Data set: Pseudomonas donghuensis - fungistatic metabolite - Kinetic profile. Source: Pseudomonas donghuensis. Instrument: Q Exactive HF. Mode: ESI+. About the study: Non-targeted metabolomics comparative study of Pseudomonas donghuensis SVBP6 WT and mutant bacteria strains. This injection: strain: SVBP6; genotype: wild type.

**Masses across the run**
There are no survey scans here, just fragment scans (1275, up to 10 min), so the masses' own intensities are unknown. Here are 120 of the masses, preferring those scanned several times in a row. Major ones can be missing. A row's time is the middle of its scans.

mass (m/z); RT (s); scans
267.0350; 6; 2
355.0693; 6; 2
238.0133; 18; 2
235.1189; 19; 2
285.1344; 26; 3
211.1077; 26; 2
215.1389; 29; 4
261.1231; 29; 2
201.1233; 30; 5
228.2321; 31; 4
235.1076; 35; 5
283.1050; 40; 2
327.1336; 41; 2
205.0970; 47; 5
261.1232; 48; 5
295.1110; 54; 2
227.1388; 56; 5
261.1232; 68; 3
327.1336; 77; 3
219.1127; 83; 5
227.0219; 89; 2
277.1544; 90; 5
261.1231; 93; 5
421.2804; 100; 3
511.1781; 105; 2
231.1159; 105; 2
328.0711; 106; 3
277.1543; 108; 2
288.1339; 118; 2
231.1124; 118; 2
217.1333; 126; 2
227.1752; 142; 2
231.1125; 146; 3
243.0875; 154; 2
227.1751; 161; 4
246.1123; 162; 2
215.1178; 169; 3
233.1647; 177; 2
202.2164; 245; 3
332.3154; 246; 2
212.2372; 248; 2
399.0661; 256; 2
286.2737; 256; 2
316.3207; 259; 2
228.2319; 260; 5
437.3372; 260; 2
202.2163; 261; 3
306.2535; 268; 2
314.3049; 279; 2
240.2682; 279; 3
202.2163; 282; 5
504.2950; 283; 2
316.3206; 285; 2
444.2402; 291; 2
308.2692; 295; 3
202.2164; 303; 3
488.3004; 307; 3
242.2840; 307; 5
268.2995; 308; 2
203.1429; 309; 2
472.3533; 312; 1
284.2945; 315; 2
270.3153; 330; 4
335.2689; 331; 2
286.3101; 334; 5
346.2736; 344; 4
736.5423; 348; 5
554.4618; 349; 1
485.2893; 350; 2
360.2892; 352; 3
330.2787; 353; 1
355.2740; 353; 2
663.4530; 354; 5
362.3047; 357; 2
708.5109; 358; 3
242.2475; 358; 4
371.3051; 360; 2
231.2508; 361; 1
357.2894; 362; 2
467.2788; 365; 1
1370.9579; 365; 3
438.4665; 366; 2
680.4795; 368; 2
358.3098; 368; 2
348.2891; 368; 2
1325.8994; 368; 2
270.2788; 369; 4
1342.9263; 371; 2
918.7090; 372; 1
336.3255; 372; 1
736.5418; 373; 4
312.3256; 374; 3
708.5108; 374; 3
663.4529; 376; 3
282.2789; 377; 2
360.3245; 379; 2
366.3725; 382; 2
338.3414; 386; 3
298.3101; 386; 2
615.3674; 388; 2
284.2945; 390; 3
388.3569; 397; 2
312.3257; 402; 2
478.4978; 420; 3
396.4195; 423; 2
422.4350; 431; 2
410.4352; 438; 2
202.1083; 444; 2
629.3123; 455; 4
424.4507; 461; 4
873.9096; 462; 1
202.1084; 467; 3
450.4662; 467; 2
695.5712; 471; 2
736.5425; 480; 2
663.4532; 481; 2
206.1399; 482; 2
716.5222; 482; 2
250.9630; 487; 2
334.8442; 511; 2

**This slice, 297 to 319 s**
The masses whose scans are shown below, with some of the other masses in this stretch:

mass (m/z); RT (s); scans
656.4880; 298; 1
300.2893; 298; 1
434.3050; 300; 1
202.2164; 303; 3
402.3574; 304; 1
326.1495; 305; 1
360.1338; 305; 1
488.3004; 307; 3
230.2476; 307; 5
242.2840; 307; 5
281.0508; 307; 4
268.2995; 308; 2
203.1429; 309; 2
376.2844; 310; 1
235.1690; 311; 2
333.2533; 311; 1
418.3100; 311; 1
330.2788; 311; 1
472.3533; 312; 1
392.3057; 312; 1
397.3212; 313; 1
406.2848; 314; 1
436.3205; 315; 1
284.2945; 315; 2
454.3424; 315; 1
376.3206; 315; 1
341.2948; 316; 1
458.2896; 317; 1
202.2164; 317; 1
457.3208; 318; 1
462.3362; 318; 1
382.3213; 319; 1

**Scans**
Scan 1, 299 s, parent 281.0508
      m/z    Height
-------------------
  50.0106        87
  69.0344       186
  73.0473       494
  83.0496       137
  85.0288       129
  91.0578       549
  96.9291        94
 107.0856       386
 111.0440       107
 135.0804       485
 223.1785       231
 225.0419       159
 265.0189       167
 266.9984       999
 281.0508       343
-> Likely siloxane background ion. Confidence 0.95.

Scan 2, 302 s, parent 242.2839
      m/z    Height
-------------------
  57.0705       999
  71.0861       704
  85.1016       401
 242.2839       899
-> Ion formula C16H36N+; adduct and structure open. Confidence 1.00. Likely class: Organonitrogen compounds.
Peak assignments:
- 242.2839 C16H36N+ (precursor)
- 85.1016 C6H13+
- 71.0861 C5H11+
- 57.0705 C4H9+

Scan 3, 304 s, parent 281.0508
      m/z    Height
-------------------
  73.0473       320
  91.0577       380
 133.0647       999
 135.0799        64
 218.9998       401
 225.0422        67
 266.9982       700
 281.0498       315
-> Likely siloxane background ion. Confidence 0.95.

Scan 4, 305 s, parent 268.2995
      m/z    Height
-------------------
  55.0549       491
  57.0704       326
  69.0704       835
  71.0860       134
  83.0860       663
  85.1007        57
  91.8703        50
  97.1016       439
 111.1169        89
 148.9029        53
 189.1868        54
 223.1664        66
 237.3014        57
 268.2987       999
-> Ion formula C18H38N+; adduct and structure open. Confidence 1.00.
Peak assignments:
- 268.2987 C18H38N+ (precursor)
- 111.1169 C8H15+
- 97.1016 C7H13+
- 85.1007 C6H13+
- 83.0860 C6H11+
- 71.0860 C5H11+
- 69.0704 C5H9+
- 57.0704 C4H9+
- 55.0549 C4H7+

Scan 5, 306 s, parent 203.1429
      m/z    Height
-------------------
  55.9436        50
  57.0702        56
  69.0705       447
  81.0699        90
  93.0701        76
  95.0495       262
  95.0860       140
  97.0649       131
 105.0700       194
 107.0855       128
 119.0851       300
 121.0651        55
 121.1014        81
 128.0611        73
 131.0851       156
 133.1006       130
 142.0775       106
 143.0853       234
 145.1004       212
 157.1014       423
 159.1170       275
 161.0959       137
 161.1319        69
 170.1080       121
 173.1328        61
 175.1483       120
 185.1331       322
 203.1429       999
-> Ion formula C14H19O+; adduct and structure open. Confidence 1.00.
Peak assignments:
- 203.1429 C14H19O+ (precursor)
- 185.1331 C14H17+ loss of H2O
- 175.1483 C13H19+ loss of CO
- 173.1328 C13H17+ loss of CH2O
- 161.1319 C12H17+ loss of C2H2O
- 161.0959 C11H13O+ loss of C3H6
- 159.1170 C12H15+ loss of C2H4O
- 157.1014 C12H13+ loss of C2H6O
- 145.1004 C11H13+ loss of C3H6O
- 143.0853 C11H11+ loss of C3H8O
- 142.0775 C11H10+•
- 133.1006 C10H13+ loss of C4H6O
- 131.0851 C10H11+ loss of C4H8O
- 121.1014 C9H13+ loss of C5H6O
- 121.0651 C8H9O+ loss of C6H10
- 119.0851 C9H11+ loss of C5H8O
- 107.0855 C8H11+ loss of C6H8O
- 105.0700 C8H9+ loss of C6H10O
- 97.0649 C6H9O+
- 95.0860 C7H11+
- 95.0495 C6H7O+
- 93.0701 C7H9+
- 81.0699 C6H9+
- 69.0705 C5H9+
- 57.0702 C4H9+

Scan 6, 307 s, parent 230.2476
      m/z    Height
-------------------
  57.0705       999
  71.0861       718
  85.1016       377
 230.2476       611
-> Ion formula C14H32NO+; adduct and structure open. Confidence 1.00.
Peak assignments:
- 230.2476 C14H32NO+ (precursor)
- 85.1016 C6H13+
- 71.0861 C5H11+
- 57.0705 C4H9+

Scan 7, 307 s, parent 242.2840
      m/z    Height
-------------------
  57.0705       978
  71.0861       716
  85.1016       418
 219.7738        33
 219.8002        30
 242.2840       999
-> Ion formula C16H36N+; adduct and structure open. Confidence 1.00. Likely class: Organonitrogen compounds.
Peak assignments:
- 242.2840 C16H36N+ (precursor)
- 85.1016 C6H13+
- 71.0861 C5H11+
- 57.0705 C4H9+

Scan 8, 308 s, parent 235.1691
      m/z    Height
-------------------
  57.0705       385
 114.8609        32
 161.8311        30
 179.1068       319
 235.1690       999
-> Tentatively 3,5-Ditert-butyl-4-hydroxybenzaldehyde, CC(C)(C)c1cc(C=O)cc(C(C)(C)C)c1O or a related isomer (C15H22O2, [M+H]+). Confidence 0.53.
Peak assignments:
- 235.1690 C15H23O2+ (precursor)
- 179.1068 C11H15O2+ loss of C4H8
- 57.0705 C4H9+
Ranked candidates for C15H22O2 [M+H]+:
- 3,5-Ditert-butyl-4-hydroxybenzaldehyde, CC(C)(C)c1cc(C=O)cc(C(C)(C)C)c1O (24%)
- 3,5-Di-tert-butylsalicylaldehyde, CC(C)(C)c1cc(C=O)c(O)c(C(C)(C)C)c1 (11%)
- 2-methylpropyl 4-tert-butylbenzoate, CC(C)COC(=O)c1ccc(C(C)(C)C)cc1 (4%)
- none of these (61%)

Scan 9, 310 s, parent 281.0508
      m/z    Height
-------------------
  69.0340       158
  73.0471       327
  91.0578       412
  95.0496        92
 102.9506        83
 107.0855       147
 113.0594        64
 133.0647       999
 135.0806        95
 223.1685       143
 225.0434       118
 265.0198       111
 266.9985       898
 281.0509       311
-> Likely siloxane background ion. Confidence 0.95.

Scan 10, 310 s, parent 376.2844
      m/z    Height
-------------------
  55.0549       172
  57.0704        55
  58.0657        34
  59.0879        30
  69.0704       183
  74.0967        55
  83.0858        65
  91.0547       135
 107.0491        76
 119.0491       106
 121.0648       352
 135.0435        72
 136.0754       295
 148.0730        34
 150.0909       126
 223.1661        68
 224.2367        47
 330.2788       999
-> Likely formula C23H37NO3 ([M+H]+, ion C23H38NO3+). Confidence 0.95.
Peak assignments:
- 330.2788 C22H36NO+ loss of CH2O2
- 224.2367 C15H30N+
- 150.0909 C9H12NO+
- 136.0754 C8H10NO+
- 135.0435 C8H7O2+
- 121.0648 C8H9O+
- 119.0491 C8H7O+
- 107.0491 C7H7O+
- 91.0547 C7H7+
- 83.0858 C6H11+
- 74.0967 C4H12N+
- 69.0704 C5H9+
- 57.0704 C4H9+
- 55.0549 C4H7+
Ranked candidates for C23H37NO3 [M+H]+:
- CCCCC=CCCCCCCCCNC(Cc1ccc(O)cc1)C(=O)O (in silico) (16%)
- none of these (84%)

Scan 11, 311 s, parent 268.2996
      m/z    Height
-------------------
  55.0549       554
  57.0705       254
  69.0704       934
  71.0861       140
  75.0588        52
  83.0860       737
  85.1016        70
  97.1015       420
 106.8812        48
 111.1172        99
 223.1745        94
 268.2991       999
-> Ion formula C18H38N+; adduct and structure open. Confidence 1.00.
Peak assignments:
- 268.2991 C18H38N+ (precursor)
- 111.1172 C8H15+
- 97.1015 C7H13+
- 85.1016 C6H13+
- 83.0860 C6H11+
- 71.0861 C5H11+
- 69.0704 C5H9+
- 57.0705 C4H9+
- 55.0549 C4H7+

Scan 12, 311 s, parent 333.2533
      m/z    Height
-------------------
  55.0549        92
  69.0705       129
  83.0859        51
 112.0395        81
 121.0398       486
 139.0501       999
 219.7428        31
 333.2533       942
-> Likely formula C20H32N2O2 ([M+H]+, ion C20H33N2O2+). Confidence 0.77.
Peak assignments:
- 333.2533 C20H33N2O2+ (precursor)
- 139.0501 C6H7N2O2+
- 121.0398 C6H5N2O+
- 112.0395 C5H6NO2+
- 83.0859 C6H11+
- 69.0705 C5H9+
- 55.0549 C4H7+

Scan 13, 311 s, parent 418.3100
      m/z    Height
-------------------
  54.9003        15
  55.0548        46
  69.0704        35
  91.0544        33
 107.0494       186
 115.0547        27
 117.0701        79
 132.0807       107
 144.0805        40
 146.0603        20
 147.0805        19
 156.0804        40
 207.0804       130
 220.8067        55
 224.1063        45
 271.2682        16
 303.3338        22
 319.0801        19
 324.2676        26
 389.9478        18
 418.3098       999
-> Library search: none. Candidate ion formulas, none certain: C29H40NO+ 0.75. If right, neutral C29H39NO, [M+H]+. Under C29H40NO+: peaks explained: 224.1063 C15H14NO+, 207.0804 C15H11O+, 156.0804 C11H10N+, 147.0805 C10H11O+, 146.0603 C9H8NO+, 144.0805 C10H10N+, 132.0807 C9H10N+, 117.0701 C9H9+, 115.0547 C9H7+, 107.0494 C7H7O+, 91.0544 C7H7+, 69.0704 C5H9+, 55.0548 C4H7+.

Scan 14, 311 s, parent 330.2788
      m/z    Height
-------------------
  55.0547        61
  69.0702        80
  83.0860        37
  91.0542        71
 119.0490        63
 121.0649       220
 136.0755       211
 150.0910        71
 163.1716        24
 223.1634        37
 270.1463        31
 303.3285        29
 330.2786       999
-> Tentative composition C22H36NO+. Confidence 0.90.
Peak assignments:
- 330.2786 C22H36NO+ (precursor)
- 150.0910 C9H12NO+
- 136.0755 C8H10NO+
- 121.0649 C8H9O+
- 119.0490 C8H7O+
- 91.0542 C7H7+
- 83.0860 C6H11+
- 69.0702 C5H9+
- 55.0547 C4H7+

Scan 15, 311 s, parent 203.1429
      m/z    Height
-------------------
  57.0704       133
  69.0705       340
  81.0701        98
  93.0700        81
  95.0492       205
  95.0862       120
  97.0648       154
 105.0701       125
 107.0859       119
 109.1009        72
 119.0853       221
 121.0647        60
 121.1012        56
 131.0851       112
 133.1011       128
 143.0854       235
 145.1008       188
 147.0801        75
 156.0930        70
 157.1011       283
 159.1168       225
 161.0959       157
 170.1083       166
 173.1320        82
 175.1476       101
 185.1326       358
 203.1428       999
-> Ion formula C14H19O+; adduct and structure open. Confidence 1.00.
Peak assignments:
- 203.1428 C14H19O+ (precursor)
- 185.1326 C14H17+ loss of H2O
- 175.1476 C13H19+ loss of CO
- 173.1320 C13H17+ loss of CH2O
- 170.1083 C13H14+•
- 161.0959 C11H13O+ loss of C3H6
- 159.1168 C12H15+ loss of C2H4O
- 157.1011 C12H13+ loss of C2H6O
- 156.0930 C12H12+•
- 147.0801 C10H11O+ loss of C4H8
- 145.1008 C11H13+ loss of C3H6O
- 143.0854 C11H11+ loss of C3H8O
- 133.1011 C10H13+ loss of C4H6O
- 131.0851 C10H11+ loss of C4H8O
- 121.1012 C9H13+ loss of C5H6O
- 121.0647 C8H9O+ loss of C6H10
- 119.0853 C9H11+ loss of C5H8O
- 109.1009 C8H13+ loss of C6H6O
- 107.0859 C8H11+ loss of C6H8O
- 105.0701 C8H9+ loss of C6H10O
- 97.0648 C6H9O+
- 95.0862 C7H11+
- 95.0492 C6H7O+
- 93.0700 C7H9+
- 81.0701 C6H9+
- 69.0705 C5H9+
- 57.0704 C4H9+

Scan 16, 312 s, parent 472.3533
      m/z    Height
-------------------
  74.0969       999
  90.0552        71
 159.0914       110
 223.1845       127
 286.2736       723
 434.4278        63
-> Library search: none. Candidate ion formulas, none certain: C28H46N3O3+ 0.63. If right, neutral C28H45N3O3, [M+H]+. Under C28H46N3O3+: assigned ions: 286.2736 C17H36NO2+, 159.0914 C10H11N2+, 90.0552 C3H8NO2+, 74.0969 C4H12N+.

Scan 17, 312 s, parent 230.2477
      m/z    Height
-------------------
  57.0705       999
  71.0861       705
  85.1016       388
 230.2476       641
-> Ion formula C14H32NO+; adduct and structure open. Confidence 1.00.
Peak assignments:
- 230.2476 C14H32NO+ (precursor)
- 85.1016 C6H13+
- 71.0861 C5H11+
- 57.0705 C4H9+

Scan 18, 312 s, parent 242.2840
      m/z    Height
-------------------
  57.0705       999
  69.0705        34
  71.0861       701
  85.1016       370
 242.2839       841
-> Ion formula C16H36N+; adduct and structure open. Confidence 1.00. Likely class: Organonitrogen compounds.
Peak assignments:
- 242.2839 C16H36N+ (precursor)
- 85.1016 C6H13+
- 71.0861 C5H11+
- 57.0705 C4H9+

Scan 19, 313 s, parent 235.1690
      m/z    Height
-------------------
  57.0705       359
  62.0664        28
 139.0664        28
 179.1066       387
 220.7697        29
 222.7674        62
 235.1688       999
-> Tentatively 3,5-Ditert-butyl-4-hydroxybenzaldehyde, CC(C)(C)c1cc(C=O)cc(C(C)(C)C)c1O (C15H22O2, [M+H]+). Confidence 0.53.
Peak assignments:
- 235.1688 C15H23O2+ (precursor)
- 179.1066 C11H15O2+ loss of C4H8
- 57.0705 C4H9+
Ranked candidates for C15H22O2 [M+H]+:
- 3,5-Ditert-butyl-4-hydroxybenzaldehyde, CC(C)(C)c1cc(C=O)cc(C(C)(C)C)c1O (53%)
- 3,5-Di-tert-butylsalicylaldehyde, CC(C)(C)c1cc(C=O)c(O)c(C(C)(C)C)c1 (8%)
- none of these (39%)

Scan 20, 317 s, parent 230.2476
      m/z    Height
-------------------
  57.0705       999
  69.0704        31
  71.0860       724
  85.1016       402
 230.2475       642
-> Ion formula C14H32NO+; adduct and structure open. Confidence 1.00.
Peak assignments:
- 230.2475 C14H32NO+ (precursor)
- 85.1016 C6H13+
- 71.0860 C5H11+
- 57.0705 C4H9+

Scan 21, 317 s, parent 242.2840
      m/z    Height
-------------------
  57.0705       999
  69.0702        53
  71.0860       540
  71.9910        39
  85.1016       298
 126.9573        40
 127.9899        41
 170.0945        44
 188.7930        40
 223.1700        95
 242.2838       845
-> Ion formula C16H36N+; adduct and structure open. Confidence 1.00. Likely class: Organonitrogen compounds.
Peak assignments:
- 242.2838 C16H36N+ (precursor)
- 85.1016 C6H13+
- 71.0860 C5H11+
- 69.0702 C5H9+
- 57.0705 C4H9+

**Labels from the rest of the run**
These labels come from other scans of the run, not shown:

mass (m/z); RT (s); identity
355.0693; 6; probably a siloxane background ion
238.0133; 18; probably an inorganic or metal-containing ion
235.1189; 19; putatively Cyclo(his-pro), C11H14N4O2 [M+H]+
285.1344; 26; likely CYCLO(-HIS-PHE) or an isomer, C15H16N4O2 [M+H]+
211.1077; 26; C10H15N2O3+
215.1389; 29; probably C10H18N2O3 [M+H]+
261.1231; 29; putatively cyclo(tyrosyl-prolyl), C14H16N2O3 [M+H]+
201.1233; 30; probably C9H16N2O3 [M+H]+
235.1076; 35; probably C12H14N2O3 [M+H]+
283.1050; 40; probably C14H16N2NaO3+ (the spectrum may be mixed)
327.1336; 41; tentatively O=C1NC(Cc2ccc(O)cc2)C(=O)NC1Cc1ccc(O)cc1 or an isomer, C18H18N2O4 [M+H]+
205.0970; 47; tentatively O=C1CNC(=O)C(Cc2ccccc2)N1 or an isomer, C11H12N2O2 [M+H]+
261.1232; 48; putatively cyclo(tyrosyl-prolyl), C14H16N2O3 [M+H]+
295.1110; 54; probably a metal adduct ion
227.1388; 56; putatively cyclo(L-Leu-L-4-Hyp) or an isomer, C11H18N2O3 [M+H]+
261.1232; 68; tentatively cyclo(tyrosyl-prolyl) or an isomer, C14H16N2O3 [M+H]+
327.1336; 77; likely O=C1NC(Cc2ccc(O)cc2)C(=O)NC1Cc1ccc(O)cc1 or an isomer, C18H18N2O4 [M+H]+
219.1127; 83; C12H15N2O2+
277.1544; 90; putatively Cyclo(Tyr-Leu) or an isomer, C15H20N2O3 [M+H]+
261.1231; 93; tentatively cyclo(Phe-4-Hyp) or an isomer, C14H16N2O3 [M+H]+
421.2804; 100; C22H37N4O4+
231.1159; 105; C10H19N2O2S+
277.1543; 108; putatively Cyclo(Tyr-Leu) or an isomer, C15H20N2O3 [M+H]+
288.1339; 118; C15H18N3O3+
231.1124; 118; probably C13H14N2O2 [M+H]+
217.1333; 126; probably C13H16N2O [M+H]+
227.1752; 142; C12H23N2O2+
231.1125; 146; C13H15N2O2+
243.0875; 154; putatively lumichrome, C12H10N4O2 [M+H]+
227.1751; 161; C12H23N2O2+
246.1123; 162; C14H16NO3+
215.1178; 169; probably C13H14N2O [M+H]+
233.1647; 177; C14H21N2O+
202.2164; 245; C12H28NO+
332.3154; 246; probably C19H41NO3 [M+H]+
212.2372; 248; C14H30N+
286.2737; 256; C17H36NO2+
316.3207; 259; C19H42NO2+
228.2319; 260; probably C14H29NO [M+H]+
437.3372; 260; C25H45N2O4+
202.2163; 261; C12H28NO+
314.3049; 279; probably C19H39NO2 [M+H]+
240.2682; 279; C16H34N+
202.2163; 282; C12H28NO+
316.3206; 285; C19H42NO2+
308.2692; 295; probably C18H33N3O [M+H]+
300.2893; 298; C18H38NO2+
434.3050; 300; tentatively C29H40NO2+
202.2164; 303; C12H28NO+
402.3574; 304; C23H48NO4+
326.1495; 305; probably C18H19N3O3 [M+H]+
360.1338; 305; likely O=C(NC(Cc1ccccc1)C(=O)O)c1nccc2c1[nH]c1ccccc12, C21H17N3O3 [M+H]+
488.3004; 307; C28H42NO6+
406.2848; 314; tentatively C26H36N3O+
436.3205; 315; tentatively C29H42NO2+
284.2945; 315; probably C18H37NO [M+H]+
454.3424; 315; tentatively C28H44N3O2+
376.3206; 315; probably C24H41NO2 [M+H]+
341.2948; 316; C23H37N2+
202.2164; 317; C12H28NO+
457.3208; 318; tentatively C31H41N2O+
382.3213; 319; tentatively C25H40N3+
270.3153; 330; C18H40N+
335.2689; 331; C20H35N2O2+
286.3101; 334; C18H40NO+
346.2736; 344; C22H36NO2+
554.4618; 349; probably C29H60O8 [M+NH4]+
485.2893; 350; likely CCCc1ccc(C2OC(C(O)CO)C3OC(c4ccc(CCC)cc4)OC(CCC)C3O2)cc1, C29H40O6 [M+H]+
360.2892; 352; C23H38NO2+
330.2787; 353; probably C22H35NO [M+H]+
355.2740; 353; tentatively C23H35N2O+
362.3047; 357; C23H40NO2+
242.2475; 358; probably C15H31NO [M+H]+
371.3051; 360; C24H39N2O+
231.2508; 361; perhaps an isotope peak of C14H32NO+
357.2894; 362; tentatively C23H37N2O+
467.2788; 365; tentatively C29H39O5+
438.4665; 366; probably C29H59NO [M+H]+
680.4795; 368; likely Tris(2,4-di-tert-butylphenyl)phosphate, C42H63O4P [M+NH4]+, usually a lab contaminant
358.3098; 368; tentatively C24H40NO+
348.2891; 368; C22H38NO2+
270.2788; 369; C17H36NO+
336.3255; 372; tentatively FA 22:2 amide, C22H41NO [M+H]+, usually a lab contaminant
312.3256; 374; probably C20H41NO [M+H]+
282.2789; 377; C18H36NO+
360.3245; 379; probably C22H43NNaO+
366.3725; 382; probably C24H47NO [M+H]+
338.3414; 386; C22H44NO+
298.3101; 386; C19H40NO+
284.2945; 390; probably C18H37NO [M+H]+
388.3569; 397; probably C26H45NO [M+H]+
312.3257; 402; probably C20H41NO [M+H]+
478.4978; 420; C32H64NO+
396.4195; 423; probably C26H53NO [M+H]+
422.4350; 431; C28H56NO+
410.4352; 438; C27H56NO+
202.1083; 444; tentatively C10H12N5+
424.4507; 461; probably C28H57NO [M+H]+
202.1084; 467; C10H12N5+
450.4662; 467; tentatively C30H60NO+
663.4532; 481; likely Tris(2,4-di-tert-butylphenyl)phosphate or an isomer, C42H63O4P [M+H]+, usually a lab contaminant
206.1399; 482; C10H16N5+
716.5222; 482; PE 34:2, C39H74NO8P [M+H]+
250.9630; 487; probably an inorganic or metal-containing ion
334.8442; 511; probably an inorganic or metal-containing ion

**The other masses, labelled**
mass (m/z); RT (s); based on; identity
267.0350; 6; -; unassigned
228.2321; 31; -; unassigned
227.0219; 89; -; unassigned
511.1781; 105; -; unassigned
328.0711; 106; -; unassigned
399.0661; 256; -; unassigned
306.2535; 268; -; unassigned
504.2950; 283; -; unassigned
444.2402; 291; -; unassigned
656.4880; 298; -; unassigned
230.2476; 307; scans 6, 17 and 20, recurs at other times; C14H32NO+ (perhaps background, or a peak's tail)
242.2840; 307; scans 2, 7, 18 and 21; C16H36N+
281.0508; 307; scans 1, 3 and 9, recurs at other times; probably a siloxane background ion (perhaps background, or a peak's tail)
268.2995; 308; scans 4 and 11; C18H38N+
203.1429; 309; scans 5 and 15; C14H19O+
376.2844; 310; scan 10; probably C23H37NO3 [M+H]+
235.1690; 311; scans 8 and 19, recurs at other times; tentatively 3,5-Ditert-butyl-4-hydroxybenzaldehyde or an isomer, C15H22O2 [M+H]+, usually a lab contaminant (perhaps background, or a peak's tail)
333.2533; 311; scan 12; probably C20H32N2O2 [M+H]+
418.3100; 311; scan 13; unassigned
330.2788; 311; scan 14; tentatively C22H36NO+
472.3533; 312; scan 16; unassigned
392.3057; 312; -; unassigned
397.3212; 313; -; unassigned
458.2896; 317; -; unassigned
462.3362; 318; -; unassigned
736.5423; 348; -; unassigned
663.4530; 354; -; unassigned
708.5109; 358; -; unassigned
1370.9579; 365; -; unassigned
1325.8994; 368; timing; probably [2M+H]+ of the molecule that gives 680.4795 (likely Tris(2,4-di-tert-butylphenyl)phosphate), usually a lab contaminant
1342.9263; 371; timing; probably [2M+NH4]+ of the molecule that gives 680.4795 (likely Tris(2,4-di-tert-butylphenyl)phosphate), usually a lab contaminant
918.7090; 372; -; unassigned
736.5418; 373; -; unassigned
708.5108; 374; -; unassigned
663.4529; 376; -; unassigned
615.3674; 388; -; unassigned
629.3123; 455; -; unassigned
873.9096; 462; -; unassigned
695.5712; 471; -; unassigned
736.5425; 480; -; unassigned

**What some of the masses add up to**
- At 368 s, 3 masses probably come from one molecule, likely Tris(2,4-di-tert-butylphenyl)phosphate (C42H63O4P), usually a lab contaminant: 680.4795 [M+NH4]+, 1325.8994 [2M+H]+ and 1342.9263 [2M+NH4]+.